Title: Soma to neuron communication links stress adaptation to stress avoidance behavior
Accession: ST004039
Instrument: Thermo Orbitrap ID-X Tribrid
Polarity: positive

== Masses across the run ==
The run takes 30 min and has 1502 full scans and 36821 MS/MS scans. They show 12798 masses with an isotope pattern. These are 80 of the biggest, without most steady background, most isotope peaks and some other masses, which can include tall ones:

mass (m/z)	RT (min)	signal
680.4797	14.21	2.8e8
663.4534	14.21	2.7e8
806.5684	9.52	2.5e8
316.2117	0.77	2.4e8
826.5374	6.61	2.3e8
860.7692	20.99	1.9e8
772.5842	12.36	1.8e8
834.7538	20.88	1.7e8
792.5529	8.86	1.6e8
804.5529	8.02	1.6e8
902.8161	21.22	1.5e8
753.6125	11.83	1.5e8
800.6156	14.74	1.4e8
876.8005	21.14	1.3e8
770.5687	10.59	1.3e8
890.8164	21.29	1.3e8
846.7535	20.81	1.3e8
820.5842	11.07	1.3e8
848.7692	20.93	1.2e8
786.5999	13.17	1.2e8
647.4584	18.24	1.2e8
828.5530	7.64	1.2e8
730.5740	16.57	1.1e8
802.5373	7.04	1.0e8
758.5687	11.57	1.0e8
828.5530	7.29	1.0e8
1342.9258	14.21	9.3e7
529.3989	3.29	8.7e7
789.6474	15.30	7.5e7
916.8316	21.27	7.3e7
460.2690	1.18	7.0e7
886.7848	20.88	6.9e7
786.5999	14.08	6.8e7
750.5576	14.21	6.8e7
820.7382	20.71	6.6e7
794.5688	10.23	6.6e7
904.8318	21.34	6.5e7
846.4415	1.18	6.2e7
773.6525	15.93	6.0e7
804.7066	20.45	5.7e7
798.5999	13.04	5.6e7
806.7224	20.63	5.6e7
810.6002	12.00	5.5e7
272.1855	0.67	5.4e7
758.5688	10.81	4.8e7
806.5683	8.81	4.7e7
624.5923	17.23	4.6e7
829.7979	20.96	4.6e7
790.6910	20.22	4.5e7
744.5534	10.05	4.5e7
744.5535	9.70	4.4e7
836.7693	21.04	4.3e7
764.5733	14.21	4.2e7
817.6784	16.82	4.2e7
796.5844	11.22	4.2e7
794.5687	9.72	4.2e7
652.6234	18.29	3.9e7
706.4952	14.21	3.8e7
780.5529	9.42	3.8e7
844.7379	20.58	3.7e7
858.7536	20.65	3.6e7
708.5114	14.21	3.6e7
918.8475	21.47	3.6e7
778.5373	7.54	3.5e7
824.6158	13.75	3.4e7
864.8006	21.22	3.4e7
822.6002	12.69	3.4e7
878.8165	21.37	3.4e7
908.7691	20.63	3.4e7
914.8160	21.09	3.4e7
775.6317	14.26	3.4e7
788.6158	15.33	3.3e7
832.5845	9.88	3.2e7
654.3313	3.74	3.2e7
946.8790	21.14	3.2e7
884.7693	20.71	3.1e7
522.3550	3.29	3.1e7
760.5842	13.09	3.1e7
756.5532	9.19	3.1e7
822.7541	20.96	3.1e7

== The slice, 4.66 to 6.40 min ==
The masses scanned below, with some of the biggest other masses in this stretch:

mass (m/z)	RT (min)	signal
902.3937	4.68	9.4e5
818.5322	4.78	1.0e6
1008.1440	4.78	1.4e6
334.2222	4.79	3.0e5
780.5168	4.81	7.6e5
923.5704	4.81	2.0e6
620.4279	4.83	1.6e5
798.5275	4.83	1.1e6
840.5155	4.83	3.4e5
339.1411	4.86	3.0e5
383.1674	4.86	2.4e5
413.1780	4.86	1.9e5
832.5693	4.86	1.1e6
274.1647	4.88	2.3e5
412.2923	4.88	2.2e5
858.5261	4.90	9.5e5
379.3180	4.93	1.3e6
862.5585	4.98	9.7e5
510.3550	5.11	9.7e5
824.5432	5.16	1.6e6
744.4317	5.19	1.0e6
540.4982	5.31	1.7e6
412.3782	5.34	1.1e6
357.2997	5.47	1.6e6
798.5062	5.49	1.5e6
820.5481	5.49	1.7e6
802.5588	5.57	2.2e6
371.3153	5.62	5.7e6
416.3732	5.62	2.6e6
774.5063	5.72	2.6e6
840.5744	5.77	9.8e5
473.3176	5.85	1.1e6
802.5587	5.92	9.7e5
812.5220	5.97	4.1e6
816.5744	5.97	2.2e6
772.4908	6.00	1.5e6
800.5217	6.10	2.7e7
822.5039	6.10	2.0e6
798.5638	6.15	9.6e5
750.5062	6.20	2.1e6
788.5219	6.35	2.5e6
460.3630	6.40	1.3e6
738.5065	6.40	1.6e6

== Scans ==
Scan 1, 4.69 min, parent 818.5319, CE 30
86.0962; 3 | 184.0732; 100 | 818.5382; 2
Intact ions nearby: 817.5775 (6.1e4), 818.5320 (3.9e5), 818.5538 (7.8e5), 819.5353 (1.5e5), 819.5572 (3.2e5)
Lipid PC 38:8;O (C46H76NO9P, [M+H]+); chains and positions are not fixed. (p = 0.94).
Assigned peaks: 184.0732 C5H15NO4P+ | 818.5382 precursor

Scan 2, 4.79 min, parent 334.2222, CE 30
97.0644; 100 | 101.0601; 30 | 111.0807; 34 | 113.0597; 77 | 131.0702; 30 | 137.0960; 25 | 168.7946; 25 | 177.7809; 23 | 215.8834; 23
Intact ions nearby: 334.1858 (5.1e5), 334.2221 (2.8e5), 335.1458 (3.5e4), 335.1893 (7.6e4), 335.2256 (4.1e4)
Ion formula C16H32NO6+; adduct and structure open. (p = 0.95).
Assigned peaks: 97.0644 C6H9O+ | 101.0601 C5H9O2+ | 111.0807 C7H11O+ | 113.0597 C6H9O2+ | 131.0702 C6H11O3+ | 137.0960 C9H13O+

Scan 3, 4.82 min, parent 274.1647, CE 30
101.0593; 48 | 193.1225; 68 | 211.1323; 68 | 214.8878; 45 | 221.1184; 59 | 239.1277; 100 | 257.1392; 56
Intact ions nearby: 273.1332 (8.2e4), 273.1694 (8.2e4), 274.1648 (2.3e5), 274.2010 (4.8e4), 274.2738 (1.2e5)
Likely formula C13H20O5 ([M+NH4]+, ion C13H24NO5+). (p = 0.96).
Assigned peaks: 101.0593 C5H9O2+ | 193.1225 C12H17O2+ | 211.1323 C12H19O3+ | 239.1277 C13H19O4+

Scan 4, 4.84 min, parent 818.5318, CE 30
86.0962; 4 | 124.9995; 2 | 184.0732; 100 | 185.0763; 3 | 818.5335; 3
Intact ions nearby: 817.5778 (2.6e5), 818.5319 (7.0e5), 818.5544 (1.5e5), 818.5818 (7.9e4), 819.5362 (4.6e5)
Lipid PC 38:8;O (C46H76NO9P, [M+H]+); chains and positions are not fixed. (p = 0.94).
Assigned peaks: 184.0732 C5H15NO4P+ | 818.5335 precursor

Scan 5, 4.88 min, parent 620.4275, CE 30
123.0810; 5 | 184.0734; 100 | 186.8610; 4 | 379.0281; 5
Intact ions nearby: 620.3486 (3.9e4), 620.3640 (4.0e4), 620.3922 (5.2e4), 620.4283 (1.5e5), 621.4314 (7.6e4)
Likely formula C32H62NO8P ([M+H]+, ion C32H63NO8P+). (p = 0.72) Likely class: Glycerophospholipids. The spectrum may be mixed.
Assigned peaks: 123.0810 C8H11O+ | 184.0734 C5H15NO4P+

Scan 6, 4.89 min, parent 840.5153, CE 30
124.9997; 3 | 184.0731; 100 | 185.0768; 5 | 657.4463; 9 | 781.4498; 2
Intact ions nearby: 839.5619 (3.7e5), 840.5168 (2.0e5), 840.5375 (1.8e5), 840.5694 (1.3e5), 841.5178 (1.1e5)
This mass peaks at the same time as that of scan 1, and the two masses fit one molecule, C46H76NO9P, as [M+H]+ there and [M+Na]+ here. That would make the ion C46H76NNaO9P+.

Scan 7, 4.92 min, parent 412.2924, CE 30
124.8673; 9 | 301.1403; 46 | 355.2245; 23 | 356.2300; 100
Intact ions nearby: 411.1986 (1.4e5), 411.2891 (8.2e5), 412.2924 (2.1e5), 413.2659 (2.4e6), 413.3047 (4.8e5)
Tentative composition C27H39O3+. The selected precursor is its M+1 isotope peak. The spectrum may be mixed.

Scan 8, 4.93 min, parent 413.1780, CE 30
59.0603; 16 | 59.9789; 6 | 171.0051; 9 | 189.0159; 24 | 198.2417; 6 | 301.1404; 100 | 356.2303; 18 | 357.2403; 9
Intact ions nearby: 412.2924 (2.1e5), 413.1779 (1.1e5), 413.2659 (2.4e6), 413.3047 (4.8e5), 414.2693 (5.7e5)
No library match. Candidate ion formulas, none certain: C18H30NaO9+ 0.19. By mass alone: 59.0603 C2H7N2+. The spectrum may be mixed.

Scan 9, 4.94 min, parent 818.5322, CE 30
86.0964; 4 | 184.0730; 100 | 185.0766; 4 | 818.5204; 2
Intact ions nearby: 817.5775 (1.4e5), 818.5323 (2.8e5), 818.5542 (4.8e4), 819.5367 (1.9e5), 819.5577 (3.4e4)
Lipid PC 38:8;O (C46H76NO9P, [M+H]+); chains and positions are not fixed. (p = 0.94).
Assigned peaks: 86.0964 C5H12N+ | 184.0730 C5H15NO4P+

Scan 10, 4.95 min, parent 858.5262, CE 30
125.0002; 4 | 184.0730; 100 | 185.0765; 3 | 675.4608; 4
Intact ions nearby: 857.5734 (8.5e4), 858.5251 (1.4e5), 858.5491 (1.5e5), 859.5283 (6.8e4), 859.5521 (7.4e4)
Ion formula C46H78NNaO10P+; adduct and structure open. (p = 0.95) Likely class: Glycerophospholipids. This ion alone may not settle the call.

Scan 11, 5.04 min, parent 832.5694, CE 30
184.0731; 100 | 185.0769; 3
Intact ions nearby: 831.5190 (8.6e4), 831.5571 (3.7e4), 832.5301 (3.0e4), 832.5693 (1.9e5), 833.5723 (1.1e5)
Tentative composition C44H83NO11P+. (p = 0.65).
Assigned peaks: 184.0731 C5H15NO4P+
Possible structures for C44H82NO11P [M+H]+ (probability): p-isopgf2-pc, CCCCCCCCCCCCCCCC(=O)OCC(COP(=O)([O-])OCC[N+](C)(C)C)OC(=O)CCCC=CCC1C(O)CC(O)C1C=CC(O)CCCCC, p=10% | not listed, p=90%

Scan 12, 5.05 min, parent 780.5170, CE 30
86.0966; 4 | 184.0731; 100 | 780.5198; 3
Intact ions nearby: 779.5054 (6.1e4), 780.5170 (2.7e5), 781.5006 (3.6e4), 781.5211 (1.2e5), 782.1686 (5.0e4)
Tentative composition C43H75NO9P+.
Assigned peaks: 184.0731 C5H15NO4P+ | 780.5198 precursor

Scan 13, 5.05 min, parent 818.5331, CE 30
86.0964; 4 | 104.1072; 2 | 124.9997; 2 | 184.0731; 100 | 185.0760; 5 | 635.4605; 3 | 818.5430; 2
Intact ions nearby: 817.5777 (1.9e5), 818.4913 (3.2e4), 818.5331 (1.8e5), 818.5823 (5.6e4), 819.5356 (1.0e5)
Lipid PC 38:8;O (C46H76NO9P, [M+H]+); chains and positions are not fixed. (p = 0.94).
Assigned peaks: 184.0731 C5H15NO4P+

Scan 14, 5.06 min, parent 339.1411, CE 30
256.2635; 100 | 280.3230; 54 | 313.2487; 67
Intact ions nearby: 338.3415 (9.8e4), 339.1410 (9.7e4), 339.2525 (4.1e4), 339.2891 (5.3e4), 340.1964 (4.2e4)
Ion formula C15H24NaO7+; adduct and structure open. This ion alone may not settle the call. The spectrum may be mixed.

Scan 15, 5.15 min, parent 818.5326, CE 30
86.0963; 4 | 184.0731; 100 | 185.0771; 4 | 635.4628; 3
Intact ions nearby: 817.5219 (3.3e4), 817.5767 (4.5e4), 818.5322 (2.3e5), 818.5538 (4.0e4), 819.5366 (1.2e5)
Lipid PC 38:8;O (C46H76NO9P, [M+H]+); chains and positions are not fixed. (p = 0.94).
Assigned peaks: 86.0963 C5H12N+ | 184.0731 C5H15NO4P+

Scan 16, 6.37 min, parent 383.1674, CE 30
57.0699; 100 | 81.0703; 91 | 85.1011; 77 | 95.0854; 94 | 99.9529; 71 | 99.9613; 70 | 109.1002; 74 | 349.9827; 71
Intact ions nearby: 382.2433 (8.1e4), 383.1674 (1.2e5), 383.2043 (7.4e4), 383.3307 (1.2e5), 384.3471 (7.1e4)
Ion formula C17H28NaO8+; adduct and structure open. This ion alone may not settle the call. (p = 0.93).
Assigned peaks: 57.0699 C4H9+ | 81.0703 C6H9+ | 85.1011 C6H13+ | 95.0854 C7H11+ | 109.1002 C8H13+

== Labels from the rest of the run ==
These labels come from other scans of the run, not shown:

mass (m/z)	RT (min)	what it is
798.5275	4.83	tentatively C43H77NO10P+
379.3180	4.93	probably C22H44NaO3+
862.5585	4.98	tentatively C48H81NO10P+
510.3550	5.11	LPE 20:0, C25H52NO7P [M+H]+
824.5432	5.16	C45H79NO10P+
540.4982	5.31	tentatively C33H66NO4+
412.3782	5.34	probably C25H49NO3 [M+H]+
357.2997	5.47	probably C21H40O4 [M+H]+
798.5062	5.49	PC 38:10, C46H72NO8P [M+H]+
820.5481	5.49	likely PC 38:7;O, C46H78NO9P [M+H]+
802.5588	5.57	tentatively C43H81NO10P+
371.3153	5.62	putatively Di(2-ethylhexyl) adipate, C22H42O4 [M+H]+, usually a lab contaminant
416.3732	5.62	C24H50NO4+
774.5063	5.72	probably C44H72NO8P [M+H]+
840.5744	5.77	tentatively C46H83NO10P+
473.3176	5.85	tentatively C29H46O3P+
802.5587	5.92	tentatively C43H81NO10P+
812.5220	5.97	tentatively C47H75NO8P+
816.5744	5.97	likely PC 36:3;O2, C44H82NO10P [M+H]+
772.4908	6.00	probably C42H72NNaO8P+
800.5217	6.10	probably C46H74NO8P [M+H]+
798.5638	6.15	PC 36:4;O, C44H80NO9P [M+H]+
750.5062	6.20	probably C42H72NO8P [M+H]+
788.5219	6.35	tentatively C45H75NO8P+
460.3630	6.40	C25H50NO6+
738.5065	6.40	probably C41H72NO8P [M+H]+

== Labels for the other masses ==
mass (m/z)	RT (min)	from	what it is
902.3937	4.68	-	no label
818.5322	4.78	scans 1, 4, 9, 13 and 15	PC 38:8;O, C46H76NO9P [M+H]+
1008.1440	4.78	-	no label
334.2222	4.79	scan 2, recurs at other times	C16H32NO6+ (perhaps background, or a peak's tail)
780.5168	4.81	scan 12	tentatively C43H75NO9P+
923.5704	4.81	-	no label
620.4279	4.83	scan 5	probably C32H62NO8P [M+H]+ (the spectrum may be mixed)
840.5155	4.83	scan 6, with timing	probably [M+Na]+ of the molecule that gives 818.5322 (PC 38:8;O)
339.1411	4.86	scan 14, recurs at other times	probably C15H24NaO7+ (the spectrum may be mixed) (perhaps background, or a peak's tail)
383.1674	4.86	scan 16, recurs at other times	probably C17H28NaO8+ (perhaps background, or a peak's tail)
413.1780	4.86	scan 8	no label
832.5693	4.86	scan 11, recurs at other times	tentatively C44H83NO11P+ (perhaps background, or a peak's tail)
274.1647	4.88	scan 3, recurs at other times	probably C13H20O5 [M+NH4]+ (perhaps background, or a peak's tail)
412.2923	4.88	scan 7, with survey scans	probably an isotope peak of 411.2891
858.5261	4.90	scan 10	probably C46H78NNaO10P+
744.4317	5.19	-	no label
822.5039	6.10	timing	probably [M+Na]+ of the molecule that gives 800.5217 (C46H74NO8P)

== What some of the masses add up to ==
- At 4.78 min, 2 masses probably come from one molecule, PC 38:8;O (C46H76NO9P): 818.5322 [M+H]+ and 840.5155 [M+Na]+.
- At 6.10 min, 2 masses probably come from one molecule, C46H74NO8P: 800.5217 [M+H]+ and 822.5039 [M+Na]+.